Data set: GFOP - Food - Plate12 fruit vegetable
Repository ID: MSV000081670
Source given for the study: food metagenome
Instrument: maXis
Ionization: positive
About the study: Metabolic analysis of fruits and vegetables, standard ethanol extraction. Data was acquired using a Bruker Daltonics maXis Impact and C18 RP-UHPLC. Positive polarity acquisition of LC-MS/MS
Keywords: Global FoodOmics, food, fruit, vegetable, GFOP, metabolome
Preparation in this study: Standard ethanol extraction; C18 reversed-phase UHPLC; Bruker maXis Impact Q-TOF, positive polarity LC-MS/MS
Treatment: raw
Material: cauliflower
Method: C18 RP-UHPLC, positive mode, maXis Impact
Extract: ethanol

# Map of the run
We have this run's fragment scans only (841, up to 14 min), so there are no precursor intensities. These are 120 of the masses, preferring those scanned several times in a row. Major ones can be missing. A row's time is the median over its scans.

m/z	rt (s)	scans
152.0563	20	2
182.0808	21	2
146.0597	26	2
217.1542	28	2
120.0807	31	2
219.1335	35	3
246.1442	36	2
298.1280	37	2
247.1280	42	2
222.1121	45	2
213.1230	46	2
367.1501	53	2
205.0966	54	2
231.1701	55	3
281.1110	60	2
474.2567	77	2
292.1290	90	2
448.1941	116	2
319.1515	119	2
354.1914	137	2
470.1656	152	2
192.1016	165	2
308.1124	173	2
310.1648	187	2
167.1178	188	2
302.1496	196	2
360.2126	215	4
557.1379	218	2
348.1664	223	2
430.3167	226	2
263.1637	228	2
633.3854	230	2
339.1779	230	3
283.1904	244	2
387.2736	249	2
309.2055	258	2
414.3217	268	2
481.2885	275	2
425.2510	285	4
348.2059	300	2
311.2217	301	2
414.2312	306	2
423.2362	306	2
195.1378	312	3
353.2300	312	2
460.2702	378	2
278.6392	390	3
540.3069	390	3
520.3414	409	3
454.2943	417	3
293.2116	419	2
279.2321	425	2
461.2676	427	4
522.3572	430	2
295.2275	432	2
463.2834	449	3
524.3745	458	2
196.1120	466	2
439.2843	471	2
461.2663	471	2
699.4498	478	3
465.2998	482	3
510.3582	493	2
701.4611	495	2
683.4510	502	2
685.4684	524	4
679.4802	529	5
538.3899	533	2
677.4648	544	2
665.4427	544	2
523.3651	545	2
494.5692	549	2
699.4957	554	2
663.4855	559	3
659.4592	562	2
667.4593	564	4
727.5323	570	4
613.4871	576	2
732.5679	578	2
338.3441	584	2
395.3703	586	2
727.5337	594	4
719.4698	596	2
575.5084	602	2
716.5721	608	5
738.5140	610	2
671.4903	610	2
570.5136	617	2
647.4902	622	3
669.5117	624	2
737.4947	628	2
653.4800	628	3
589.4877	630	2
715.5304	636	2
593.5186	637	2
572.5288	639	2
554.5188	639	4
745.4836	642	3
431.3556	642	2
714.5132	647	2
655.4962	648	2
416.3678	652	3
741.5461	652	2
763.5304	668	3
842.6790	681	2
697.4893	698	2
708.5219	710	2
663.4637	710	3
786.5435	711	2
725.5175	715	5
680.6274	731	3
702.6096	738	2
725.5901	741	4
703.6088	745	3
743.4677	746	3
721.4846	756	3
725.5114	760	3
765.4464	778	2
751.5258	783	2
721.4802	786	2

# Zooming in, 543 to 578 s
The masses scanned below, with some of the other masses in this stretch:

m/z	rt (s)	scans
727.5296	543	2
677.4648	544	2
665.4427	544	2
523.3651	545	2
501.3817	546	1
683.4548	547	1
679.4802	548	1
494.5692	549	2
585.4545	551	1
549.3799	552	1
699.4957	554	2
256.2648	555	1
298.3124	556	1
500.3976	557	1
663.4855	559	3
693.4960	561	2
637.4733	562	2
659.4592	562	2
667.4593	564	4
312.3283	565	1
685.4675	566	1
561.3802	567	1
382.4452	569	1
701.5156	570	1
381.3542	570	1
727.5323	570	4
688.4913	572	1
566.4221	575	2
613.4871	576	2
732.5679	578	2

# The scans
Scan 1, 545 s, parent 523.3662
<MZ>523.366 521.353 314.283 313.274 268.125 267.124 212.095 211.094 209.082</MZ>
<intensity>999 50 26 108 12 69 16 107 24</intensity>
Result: Tentative composition C28H52NaO7+.
Annotated peaks:
209.082 C11H13O4+
211.094 C9H16NaO4+
267.124 C14H19O5+
313.274 C19H37O3+
523.366 precursor

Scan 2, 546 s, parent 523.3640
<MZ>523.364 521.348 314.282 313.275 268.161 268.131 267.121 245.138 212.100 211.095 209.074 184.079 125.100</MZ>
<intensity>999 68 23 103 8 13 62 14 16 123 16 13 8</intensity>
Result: Tentative composition C28H52NaO7+.
Annotated peaks:
313.275 C19H37O3+
523.364 precursor

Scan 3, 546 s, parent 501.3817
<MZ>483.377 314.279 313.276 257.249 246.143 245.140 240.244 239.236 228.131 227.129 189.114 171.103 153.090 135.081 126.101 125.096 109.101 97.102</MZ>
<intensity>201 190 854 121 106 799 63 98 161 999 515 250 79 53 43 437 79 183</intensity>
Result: Tentative composition C28H53O7+.
Annotated peaks:
97.102 C7H13+
109.101 C8H13+
125.096 C8H13O+
135.081 C9H11O+
153.090 C9H13O2+
171.103 C9H15O3+
189.114 C9H17O4+
227.129 C12H19O4+
239.236 C16H31O+
245.140 C12H21O5+
257.249 C16H33O2+
313.276 C19H37O3+

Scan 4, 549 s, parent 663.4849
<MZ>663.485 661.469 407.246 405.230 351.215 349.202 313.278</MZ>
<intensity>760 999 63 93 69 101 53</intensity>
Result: Ion C37H68NaO8+, likely [M+Na]+ of C37H68O8; structure open.

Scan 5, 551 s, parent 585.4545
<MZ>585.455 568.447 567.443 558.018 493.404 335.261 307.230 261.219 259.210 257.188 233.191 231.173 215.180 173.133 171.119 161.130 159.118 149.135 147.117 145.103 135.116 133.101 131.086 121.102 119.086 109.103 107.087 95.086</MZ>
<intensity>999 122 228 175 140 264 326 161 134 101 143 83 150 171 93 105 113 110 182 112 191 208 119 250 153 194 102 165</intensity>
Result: Tentative composition C37H61O5+.
Annotated peaks:
95.086 C7H11+
119.086 C9H11+
121.102 C9H13+
131.086 C10H11+
133.101 C10H13+
135.116 C10H15+
147.117 C11H15+
159.118 C12H15+
173.133 C13H17+
215.180 C16H23+
231.173 C16H23O+
233.191 C16H25O+
257.188 C18H25O+
307.230 C19H31O3+
335.261 C21H35O3+
493.404 C34H53O2+ (C3H8O3 lost)
567.443 C37H59O4+ (H2O lost)
585.455 precursor

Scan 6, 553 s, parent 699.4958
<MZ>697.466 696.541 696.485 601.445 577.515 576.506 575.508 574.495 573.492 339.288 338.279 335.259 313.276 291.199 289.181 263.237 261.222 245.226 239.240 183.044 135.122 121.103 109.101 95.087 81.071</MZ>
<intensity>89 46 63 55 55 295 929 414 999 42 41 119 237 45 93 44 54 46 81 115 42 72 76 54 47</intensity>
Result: CCC=CCC=CCC=CCCCCCCCC(=O)OC(COC(=O)CCCCCCCCCCCCCCC)COP(=O)(O)OCC or a close isomer (C39H71O8P, [M+H]+).
Structure candidates for C39H71O8P [M+H]+, most likely first:
CCC=CCC=CCC=CCCCCCCCC(=O)OC(COC(=O)CCCCCCCCCCCCCCC)COP(=O)(O)OCC 0.38
none of these 0.62
Annotated peaks:
95.087 C7H11+
109.101 C8H13+
183.044 C12H7O2+
245.226 C18H29+
261.222 C18H29O+
263.237 C18H31O+
289.181 C18H25O3+
313.276 C19H37O3+
335.259 C21H35O3+
339.288 C21H39O3+
573.492 C37H65O4+
575.508 C37H67O4+

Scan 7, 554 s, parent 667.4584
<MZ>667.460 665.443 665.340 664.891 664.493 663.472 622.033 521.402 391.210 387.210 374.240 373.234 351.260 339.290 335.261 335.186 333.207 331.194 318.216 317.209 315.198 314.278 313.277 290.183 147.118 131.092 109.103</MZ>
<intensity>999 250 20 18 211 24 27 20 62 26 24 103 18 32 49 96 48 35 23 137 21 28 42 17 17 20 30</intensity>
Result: Small ions: 147.118 C11H15+, 109.103 C8H13+. Formula: undetermined. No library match.

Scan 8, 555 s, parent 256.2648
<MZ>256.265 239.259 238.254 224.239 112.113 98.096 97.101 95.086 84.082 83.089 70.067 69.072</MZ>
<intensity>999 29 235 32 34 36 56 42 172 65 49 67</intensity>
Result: The ion is C16H34NO+.
Annotated peaks:
84.082 C5H10N+
95.086 C7H11+
97.101 C7H13+
98.096 C6H12N+
112.113 C7H14N+
224.239 C15H30N+ (CH4O lost)
238.254 C16H32N+ (H2O lost)
256.265 precursor

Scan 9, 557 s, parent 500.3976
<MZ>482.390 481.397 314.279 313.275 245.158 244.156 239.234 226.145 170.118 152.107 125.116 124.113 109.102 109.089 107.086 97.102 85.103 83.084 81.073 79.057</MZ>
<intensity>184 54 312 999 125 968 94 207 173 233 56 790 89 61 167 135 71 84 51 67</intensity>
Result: Losses from the precursor: H2O to 482.390. Small ions: 124.113 C8H14N+, 109.102 C8H13+, 107.086 C8H11+, 97.102 C7H13+, 83.084 C6H11+. Formula: undetermined. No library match.

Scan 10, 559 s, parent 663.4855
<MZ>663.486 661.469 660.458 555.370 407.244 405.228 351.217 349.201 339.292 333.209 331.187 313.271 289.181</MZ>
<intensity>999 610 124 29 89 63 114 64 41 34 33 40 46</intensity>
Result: Ion C37H68NaO8+, likely [M+Na]+ of C37H68O8; structure open.

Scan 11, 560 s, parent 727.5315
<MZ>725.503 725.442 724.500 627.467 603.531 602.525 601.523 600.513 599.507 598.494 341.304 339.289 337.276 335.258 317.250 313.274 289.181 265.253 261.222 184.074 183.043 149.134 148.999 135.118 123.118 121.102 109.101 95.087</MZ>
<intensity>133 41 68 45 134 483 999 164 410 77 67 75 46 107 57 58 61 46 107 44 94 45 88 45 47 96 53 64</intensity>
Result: Tentatively CCC=CCC=CCC=CCCCCCCCC(=O)OC(COC(=O)CCCCCCCCCCCCCCCCC)COP(=O)(O)OCC or a related isomer (C41H75O8P, [M+H]+).
Annotated peaks:
109.101 C8H13+
121.102 C9H13+
123.118 C9H15+
135.118 C10H15+
183.043 C5H12O5P+
261.222 C18H29O+
265.253 C18H33O+
289.181 C18H25O3+
313.274 C19H37O3+
317.250 C21H33O2+
335.258 C21H35O3+
337.276 C21H37O3+
339.289 C21H39O3+
341.304 C21H41O3+
599.507 C39H67O4+
601.523 C39H69O4+

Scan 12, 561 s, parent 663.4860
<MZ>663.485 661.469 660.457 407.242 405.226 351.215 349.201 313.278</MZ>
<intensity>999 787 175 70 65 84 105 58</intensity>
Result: Ion C37H68NaO8+, likely [M+Na]+ of C37H68O8; structure open.

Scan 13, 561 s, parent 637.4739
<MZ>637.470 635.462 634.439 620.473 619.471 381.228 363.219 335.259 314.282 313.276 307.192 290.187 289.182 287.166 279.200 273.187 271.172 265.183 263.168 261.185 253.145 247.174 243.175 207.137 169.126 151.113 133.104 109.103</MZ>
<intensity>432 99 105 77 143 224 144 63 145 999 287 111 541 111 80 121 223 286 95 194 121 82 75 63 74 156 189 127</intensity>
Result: Small ions: 109.103 C8H13+. Formula: undetermined. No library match.

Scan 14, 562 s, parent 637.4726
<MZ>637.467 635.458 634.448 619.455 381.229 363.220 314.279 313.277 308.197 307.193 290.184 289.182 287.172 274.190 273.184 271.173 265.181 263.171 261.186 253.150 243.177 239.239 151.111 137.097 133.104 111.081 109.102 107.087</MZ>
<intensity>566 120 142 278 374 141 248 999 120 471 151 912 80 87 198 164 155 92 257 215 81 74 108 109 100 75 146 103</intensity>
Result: Small ions: 137.097 C9H13O+, 109.102 C8H13+, 107.087 C8H11+. Formula: undetermined. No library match.

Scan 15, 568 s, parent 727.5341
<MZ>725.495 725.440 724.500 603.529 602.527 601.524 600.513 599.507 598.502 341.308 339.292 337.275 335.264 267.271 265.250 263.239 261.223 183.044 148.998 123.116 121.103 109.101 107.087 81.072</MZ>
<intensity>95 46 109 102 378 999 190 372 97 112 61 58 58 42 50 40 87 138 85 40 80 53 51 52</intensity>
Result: Tentatively CCC=CCC=CCC=CCCCCCCCC(=O)OC(COC(=O)CCCCCCCCCCCCCCCCC)COP(=O)(O)OCC or a related isomer (C41H75O8P, [M+H]+).
Annotated peaks:
107.087 C8H11+
109.101 C8H13+
123.116 C9H15+
183.044 C12H7O2+
261.223 C18H29O+
263.239 C18H31O+
337.275 C21H37O3+
339.292 C21H39O3+
341.308 C21H41O3+
599.507 C39H67O4+
601.524 C39H69O4+

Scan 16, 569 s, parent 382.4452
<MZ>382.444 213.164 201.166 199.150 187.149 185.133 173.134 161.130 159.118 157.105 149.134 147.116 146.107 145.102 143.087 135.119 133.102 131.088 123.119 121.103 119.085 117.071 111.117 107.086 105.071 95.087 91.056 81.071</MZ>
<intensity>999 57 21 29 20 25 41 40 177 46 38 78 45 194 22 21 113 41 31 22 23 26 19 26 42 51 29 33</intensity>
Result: Small ions: 159.118 C12H15+, 149.134 C11H17+, 145.102 C11H13+, 133.102 C10H13+, 119.085 C9H11+, 117.071 C9H9+, 111.117 C8H15+, 107.086 C8H11+, 105.071 C8H9+, 81.071 C6H9+. Formula: undetermined. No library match.

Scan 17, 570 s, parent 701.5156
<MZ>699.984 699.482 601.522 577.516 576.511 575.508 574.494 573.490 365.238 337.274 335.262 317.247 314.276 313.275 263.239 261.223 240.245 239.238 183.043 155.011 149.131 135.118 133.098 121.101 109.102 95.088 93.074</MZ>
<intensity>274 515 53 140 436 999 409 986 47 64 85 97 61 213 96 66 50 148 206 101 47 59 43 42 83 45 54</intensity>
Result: Ion C39H74O8P+, likely [M+H]+ of C39H73O8P; structure open.
Annotated peaks:
109.102 C8H13+
121.101 C9H13+
149.131 C11H17+
155.011 C3H8O5P+
183.043 C5H12O5P+
239.238 C16H31O+
261.223 C18H29O+
263.239 C18H31O+
313.275 C19H37O3+
317.247 C21H33O2+
337.274 C21H37O3+
573.490 C37H65O4+
575.508 C37H67O4+
601.522 C39H69O4+

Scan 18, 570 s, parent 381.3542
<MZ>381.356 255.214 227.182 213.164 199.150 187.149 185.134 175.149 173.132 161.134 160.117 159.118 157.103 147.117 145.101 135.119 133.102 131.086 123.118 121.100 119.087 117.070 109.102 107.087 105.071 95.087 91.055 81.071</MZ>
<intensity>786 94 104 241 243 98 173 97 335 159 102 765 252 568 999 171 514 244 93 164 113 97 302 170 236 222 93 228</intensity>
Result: Small ions: 159.118 C12H15+, 147.117 C11H15+, 133.102 C10H13+, 131.086 C10H11+, 123.118 C9H15+, 117.070 C9H9+, 109.102 C8H13+, 107.087 C8H11+, 105.071 C8H9+, 95.087 C7H11+, 91.055 C7H7+, 81.071 C6H9+. Formula candidates: C28H45+ 0.23. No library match.

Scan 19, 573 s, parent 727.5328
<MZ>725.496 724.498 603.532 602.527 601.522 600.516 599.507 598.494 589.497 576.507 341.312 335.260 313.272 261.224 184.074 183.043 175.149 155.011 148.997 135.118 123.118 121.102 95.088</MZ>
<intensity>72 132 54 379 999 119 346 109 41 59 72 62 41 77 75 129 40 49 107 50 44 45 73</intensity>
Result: Tentatively CCC=CCC=CCC=CCCCCCCCC(=O)OC(COC(=O)CCCCCCCCCCCCCCCCC)COP(=O)(O)OCC or a related isomer (C41H75O8P, [M+H]+).
Annotated peaks:
121.102 C9H13+
123.118 C9H15+
135.118 C10H15+
155.011 C3H8O5P+
175.149 C13H19+
261.224 C18H29O+
313.272 C19H37O3+
335.260 C21H35O3+
589.497 C34H70O5P+
599.507 C39H67O4+
601.522 C39H69O4+

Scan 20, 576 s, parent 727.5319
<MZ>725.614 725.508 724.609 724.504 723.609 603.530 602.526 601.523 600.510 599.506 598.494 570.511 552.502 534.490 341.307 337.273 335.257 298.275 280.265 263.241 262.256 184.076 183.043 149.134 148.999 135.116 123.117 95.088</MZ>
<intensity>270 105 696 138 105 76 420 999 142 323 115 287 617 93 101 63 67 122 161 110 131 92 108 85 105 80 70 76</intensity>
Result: Tentative composition C41H76O8P+.
Annotated peaks:
123.117 C9H15+
135.116 C10H15+
149.134 C11H17+
183.043 C5H12O5P+
335.257 C21H35O3+
337.273 C21H37O3+
341.307 C21H41O3+
599.506 C39H67O4+
601.523 C39H69O4+

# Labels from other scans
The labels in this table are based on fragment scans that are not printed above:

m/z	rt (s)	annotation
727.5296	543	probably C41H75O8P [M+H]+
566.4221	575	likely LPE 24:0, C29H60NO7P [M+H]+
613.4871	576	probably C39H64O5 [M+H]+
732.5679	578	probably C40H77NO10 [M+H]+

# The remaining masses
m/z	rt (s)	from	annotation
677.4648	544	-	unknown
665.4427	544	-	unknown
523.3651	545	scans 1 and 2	tentatively C28H52NaO7+
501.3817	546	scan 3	tentatively C28H53O7+
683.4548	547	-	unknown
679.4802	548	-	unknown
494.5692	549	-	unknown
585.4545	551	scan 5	tentatively C37H61O5+
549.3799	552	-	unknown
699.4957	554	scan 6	CCC=CCC=CCC=CCCCCCCCC(=O)OC(COC(=O)CCCCCCCCCCCCCCC)COP(=O)(O)OCC or an isomer, C39H71O8P [M+H]+
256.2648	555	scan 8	C16H34NO+
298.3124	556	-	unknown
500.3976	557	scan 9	unknown
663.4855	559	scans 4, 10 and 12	probably C37H68O8 [M+Na]+
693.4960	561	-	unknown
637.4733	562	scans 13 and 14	unknown
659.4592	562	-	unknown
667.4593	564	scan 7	unknown
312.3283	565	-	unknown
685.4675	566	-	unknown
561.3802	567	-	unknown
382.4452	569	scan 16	unknown
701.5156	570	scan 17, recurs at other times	probably C39H73O8P [M+H]+ (perhaps background, or a peak's tail)
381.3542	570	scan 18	unknown
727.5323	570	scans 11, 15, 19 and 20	tentatively CCC=CCC=CCC=CCCCCCCCC(=O)OC(COC(=O)CCCCCCCCCCCCCCCCC)COP(=O)(O)OCC or an isomer, C41H75O8P [M+H]+
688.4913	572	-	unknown